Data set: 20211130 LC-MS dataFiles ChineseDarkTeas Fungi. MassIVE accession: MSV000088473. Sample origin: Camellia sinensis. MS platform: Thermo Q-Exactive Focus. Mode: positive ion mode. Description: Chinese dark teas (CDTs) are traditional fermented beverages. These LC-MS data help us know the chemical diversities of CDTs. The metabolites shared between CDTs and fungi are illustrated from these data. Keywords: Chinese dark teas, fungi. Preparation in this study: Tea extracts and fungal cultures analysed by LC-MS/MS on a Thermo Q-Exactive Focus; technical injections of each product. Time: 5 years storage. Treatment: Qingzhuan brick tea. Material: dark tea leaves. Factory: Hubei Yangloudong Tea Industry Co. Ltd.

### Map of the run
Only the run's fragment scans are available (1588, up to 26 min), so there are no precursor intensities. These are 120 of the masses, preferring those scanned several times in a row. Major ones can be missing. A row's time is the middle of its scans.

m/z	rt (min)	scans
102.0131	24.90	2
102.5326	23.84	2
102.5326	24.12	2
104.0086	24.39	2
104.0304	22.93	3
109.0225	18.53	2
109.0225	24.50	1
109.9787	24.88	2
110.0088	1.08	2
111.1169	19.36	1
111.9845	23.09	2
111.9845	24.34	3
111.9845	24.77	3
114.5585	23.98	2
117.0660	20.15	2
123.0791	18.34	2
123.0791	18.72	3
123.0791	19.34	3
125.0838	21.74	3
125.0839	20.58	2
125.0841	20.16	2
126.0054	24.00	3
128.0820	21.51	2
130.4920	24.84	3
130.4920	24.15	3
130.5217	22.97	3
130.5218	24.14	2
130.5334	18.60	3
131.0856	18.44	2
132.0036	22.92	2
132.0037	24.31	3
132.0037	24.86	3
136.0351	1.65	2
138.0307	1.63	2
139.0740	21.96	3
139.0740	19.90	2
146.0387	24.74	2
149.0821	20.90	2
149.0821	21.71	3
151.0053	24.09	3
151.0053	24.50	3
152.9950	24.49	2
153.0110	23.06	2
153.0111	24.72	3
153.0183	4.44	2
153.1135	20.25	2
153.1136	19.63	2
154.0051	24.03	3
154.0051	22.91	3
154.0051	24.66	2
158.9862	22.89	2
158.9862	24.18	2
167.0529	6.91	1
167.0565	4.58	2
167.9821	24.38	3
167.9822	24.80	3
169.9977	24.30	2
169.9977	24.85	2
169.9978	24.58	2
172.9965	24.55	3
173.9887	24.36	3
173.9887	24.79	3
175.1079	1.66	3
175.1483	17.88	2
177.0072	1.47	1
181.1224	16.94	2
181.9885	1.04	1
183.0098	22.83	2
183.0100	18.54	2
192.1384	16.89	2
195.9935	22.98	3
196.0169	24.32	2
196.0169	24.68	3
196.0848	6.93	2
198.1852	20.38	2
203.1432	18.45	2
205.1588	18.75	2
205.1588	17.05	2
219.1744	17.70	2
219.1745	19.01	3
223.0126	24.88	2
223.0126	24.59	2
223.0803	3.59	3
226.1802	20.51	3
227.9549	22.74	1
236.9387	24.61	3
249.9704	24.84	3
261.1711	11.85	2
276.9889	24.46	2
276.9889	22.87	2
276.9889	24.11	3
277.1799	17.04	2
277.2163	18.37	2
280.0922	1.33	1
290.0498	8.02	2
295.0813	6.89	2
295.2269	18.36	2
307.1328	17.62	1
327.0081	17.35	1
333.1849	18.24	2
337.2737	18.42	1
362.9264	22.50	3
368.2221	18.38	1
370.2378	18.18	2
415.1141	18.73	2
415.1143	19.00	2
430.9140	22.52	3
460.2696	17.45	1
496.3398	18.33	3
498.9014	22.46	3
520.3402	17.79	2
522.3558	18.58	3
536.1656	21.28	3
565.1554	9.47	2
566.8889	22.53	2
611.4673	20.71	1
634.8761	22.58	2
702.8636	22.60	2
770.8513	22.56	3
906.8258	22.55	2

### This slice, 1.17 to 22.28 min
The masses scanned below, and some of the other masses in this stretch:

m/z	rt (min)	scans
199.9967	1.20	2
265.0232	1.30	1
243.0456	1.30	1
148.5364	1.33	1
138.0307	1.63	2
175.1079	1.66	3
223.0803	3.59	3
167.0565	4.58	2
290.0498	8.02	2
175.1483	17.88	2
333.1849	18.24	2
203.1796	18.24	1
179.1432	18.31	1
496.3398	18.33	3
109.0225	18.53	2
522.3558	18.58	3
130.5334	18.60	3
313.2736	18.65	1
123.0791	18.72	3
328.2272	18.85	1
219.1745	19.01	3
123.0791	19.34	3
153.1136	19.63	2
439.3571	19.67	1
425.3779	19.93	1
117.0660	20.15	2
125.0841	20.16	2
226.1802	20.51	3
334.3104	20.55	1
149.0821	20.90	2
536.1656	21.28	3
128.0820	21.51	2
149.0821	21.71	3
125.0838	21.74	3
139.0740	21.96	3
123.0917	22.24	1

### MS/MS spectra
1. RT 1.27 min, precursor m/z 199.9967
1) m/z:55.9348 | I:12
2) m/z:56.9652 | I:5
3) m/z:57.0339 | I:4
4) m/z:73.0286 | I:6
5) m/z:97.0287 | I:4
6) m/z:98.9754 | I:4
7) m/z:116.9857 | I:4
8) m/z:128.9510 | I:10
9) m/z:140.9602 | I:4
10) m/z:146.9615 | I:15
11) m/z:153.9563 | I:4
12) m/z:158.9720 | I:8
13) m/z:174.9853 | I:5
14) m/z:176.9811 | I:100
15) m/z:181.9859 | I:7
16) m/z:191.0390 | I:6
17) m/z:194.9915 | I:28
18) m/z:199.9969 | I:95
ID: Reads as inorganic or metal-containing ion. Confidence 0.80.

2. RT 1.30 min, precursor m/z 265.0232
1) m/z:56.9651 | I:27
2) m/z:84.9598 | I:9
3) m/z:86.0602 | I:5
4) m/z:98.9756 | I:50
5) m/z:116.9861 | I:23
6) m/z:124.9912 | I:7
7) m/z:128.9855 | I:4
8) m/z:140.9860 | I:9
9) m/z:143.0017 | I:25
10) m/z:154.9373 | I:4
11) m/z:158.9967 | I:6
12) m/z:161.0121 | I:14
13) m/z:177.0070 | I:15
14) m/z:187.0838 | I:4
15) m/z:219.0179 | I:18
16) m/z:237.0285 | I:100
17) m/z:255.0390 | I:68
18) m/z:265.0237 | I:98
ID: Probably not a sample metabolite as such: calcium adduct ion, CaC7H13O8+. Confidence 0.94.

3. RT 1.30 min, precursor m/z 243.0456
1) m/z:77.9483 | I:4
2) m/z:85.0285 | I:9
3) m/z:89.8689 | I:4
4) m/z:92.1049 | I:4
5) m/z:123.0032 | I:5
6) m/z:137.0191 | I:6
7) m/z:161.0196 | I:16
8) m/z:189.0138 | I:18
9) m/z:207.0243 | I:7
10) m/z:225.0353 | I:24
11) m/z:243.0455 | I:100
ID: Losses from the precursor: H2O to 225.0353, 2 H2O to 207.0243, 3 H2O to 189.0138. Low-mass fragments fit 85.0285 C4H5O2+. No formula scored well. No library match.

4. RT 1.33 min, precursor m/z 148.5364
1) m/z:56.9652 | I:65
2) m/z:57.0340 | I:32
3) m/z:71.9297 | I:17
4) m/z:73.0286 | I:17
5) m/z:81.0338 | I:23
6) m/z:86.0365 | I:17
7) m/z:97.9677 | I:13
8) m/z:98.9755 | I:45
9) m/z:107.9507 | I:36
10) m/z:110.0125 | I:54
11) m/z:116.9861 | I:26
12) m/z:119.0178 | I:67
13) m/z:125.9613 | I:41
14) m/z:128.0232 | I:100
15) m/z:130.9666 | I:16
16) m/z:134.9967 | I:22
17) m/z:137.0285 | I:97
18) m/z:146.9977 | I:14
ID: No formula scored well. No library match.

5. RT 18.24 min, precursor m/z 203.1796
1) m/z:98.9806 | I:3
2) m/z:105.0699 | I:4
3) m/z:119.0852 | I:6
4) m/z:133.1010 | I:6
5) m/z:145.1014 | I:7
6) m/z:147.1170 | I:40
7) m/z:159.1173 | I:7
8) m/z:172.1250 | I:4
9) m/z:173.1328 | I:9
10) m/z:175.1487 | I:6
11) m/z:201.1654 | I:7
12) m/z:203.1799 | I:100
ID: Ion formula C15H23+; adduct and structure open. Confidence 1.00.
Peaks:
  m/z 105.0699 C8H9+ (C7H14 lost)
  m/z 119.0852 C9H11+ (C6H12 lost)
  m/z 133.1010 C10H13+ (C5H10 lost)
  m/z 145.1014 C11H13+ (C4H10 lost)
  m/z 147.1170 C11H15+ (C4H8 lost)
  m/z 159.1173 C12H15+ (C3H8 lost)
  m/z 173.1328 C13H17+ (C2H6 lost)
  m/z 175.1487 C13H19+ (C2H4 lost)
  m/z 203.1799 precursor

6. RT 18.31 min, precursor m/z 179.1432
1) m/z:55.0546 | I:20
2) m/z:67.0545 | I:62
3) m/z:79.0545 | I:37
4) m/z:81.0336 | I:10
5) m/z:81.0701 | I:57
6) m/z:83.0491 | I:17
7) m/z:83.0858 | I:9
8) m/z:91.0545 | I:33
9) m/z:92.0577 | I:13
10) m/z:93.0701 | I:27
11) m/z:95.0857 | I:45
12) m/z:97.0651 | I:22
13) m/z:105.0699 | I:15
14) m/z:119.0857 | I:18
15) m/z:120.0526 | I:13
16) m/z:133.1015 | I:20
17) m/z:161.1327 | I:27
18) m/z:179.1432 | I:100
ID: Ion formula C12H19O+; adduct and structure open. Confidence 1.00.
Peaks:
  m/z 55.0546 C4H7+
  m/z 67.0545 C5H7+
  m/z 79.0545 C6H7+
  m/z 81.0336 C5H5O+ (C7H14 lost)
  m/z 81.0701 C6H9+ (C6H10O lost)
  m/z 83.0491 C5H7O+ (C7H12 lost)
  m/z 83.0858 C6H11+ (C6H8O lost)
  m/z 91.0545 C7H7+ (C5H12O lost)
  m/z 93.0701 C7H9+ (C5H10O lost)
  m/z 95.0857 C7H11+ (C5H8O lost)
  m/z 97.0651 C6H9O+ (C6H10 lost)
  m/z 105.0699 C8H9+ (C4H10O lost)
  m/z 119.0857 C9H11+ (C3H8O lost)
  m/z 133.1015 C10H13+ (C2H6O lost)
  m/z 161.1327 C12H17+ (H2O lost)
  m/z 179.1432 precursor

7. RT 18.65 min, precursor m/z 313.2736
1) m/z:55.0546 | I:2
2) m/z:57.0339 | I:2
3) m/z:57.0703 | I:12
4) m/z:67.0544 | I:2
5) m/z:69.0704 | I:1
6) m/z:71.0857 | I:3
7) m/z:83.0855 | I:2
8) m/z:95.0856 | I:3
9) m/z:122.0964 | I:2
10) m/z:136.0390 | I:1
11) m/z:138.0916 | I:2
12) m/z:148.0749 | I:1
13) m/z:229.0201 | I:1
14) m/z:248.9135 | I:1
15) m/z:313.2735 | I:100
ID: Ion formula C19H37O3+; adduct and structure open. Confidence 1.00.
Peaks:
  m/z 55.0546 C4H7+
  m/z 57.0339 C3H5O+
  m/z 57.0703 C4H9+
  m/z 67.0544 C5H7+
  m/z 69.0704 C5H9+
  m/z 71.0857 C5H11+
  m/z 83.0855 C6H11+
  m/z 95.0856 C7H11+
  m/z 313.2735 precursor

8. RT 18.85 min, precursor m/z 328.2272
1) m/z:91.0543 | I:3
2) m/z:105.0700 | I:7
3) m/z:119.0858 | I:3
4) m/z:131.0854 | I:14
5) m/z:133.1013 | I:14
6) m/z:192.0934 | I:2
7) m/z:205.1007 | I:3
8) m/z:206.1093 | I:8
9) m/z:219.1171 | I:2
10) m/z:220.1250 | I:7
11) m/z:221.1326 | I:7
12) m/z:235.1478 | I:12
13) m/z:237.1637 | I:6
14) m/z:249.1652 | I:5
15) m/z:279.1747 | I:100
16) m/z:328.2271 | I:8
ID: Ion C21H30NO2+, likely [M+NH4]+ of C21H26O2; structure open. Confidence 0.82.
Peaks:
  m/z 105.0700 C8H9+
  m/z 131.0854 C10H11+
  m/z 133.1013 C10H13+
  m/z 235.1478 C18H19+
  m/z 237.1637 C18H21+ (C3H9NO2 lost)
  m/z 279.1747 C20H23O+
  m/z 328.2271 precursor

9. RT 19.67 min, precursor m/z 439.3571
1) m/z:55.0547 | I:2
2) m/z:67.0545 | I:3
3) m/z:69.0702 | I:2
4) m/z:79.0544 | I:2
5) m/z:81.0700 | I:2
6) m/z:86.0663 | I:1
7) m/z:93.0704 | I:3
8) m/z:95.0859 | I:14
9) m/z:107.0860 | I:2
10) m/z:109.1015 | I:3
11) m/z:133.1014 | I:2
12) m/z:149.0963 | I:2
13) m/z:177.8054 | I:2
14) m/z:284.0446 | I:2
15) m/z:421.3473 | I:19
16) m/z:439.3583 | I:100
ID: Ion formula C30H47O2+; adduct and structure open. Confidence 1.00.
Peaks:
  m/z 55.0547 C4H7+
  m/z 67.0545 C5H7+
  m/z 69.0702 C5H9+
  m/z 79.0544 C6H7+
  m/z 81.0700 C6H9+
  m/z 93.0704 C7H9+
  m/z 95.0859 C7H11+
  m/z 107.0860 C8H11+
  m/z 109.1015 C8H13+
  m/z 133.1014 C10H13+
  m/z 149.0963 C10H13O+
  m/z 421.3473 C30H45O+ (H2O lost)
  m/z 439.3583 precursor

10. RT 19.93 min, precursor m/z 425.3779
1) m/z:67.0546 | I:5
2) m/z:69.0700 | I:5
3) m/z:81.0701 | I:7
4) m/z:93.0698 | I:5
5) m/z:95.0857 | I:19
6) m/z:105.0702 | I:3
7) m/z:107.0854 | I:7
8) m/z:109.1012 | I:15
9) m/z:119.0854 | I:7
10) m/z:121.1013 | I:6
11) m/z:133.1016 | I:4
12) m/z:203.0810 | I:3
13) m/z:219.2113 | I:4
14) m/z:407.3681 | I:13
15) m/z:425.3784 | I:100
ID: Ion formula C30H49O+; adduct and structure open. Confidence 0.99.
Peaks:
  m/z 67.0546 C5H7+
  m/z 69.0700 C5H9+
  m/z 81.0701 C6H9+
  m/z 93.0698 C7H9+
  m/z 95.0857 C7H11+
  m/z 105.0702 C8H9+
  m/z 107.0854 C8H11+
  m/z 109.1012 C8H13+
  m/z 119.0854 C9H11+
  m/z 121.1013 C9H13+
  m/z 133.1016 C10H13+
  m/z 219.2113 C16H27+
  m/z 407.3681 C30H47+ (H2O lost)
  m/z 425.3784 precursor

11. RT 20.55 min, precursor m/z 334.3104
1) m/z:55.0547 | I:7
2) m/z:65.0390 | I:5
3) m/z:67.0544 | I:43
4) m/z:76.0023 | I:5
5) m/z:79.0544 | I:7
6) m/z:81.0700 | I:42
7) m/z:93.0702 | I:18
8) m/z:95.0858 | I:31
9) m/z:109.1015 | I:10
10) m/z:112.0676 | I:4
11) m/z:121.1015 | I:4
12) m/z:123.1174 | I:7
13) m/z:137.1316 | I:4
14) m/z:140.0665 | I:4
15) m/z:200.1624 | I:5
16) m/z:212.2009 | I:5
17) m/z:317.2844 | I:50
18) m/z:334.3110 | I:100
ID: Ion formula C22H40NO+; adduct and structure open. Confidence 1.00.
Peaks:
  m/z 55.0547 C4H7+
  m/z 65.0390 C5H5+
  m/z 67.0544 C5H7+
  m/z 79.0544 C6H7+
  m/z 81.0700 C6H9+
  m/z 93.0702 C7H9+
  m/z 95.0858 C7H11+
  m/z 109.1015 C8H13+
  m/z 121.1015 C9H13+
  m/z 123.1174 C9H15+
  m/z 212.2009 C13H26NO+
  m/z 317.2844 C22H37O+ (NH3 lost)
  m/z 334.3110 precursor

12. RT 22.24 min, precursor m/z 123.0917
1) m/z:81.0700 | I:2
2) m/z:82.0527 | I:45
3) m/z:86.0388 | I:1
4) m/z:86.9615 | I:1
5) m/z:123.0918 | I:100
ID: Ion C7H11N2+, likely [M+H]+ of C7H10N2; structure open. Confidence 0.91.
Peaks:
  m/z 81.0700 C6H9+ (CH2N2 lost)
  m/z 123.0918 precursor

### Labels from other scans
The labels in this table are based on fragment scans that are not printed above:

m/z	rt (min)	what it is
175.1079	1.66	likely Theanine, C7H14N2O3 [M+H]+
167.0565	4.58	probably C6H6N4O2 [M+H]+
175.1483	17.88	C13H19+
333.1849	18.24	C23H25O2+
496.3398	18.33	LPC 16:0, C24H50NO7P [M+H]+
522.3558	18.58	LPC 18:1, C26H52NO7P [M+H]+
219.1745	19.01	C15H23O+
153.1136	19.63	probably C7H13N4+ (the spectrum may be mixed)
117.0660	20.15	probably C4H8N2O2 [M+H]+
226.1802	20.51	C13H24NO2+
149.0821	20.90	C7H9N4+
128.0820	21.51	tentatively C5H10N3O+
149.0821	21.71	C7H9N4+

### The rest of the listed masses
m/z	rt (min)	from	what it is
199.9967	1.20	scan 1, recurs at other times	probably an inorganic or metal-containing ion (perhaps background, or a peak's tail)
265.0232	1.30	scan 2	probably a calcium adduct ion
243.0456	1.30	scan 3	not assigned
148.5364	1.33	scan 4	not assigned
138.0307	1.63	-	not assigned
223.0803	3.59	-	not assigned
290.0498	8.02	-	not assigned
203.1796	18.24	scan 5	C15H23+
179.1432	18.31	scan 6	C12H19O+
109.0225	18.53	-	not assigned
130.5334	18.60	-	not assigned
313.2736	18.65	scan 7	C19H37O3+
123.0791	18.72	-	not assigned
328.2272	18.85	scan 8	probably C21H26O2 [M+NH4]+
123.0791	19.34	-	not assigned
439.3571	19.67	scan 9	C30H47O2+
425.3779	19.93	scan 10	C30H49O+
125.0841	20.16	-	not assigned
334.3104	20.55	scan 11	C22H40NO+
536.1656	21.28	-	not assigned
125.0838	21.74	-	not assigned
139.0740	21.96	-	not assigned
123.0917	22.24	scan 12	probably C7H10N2 [M+H]+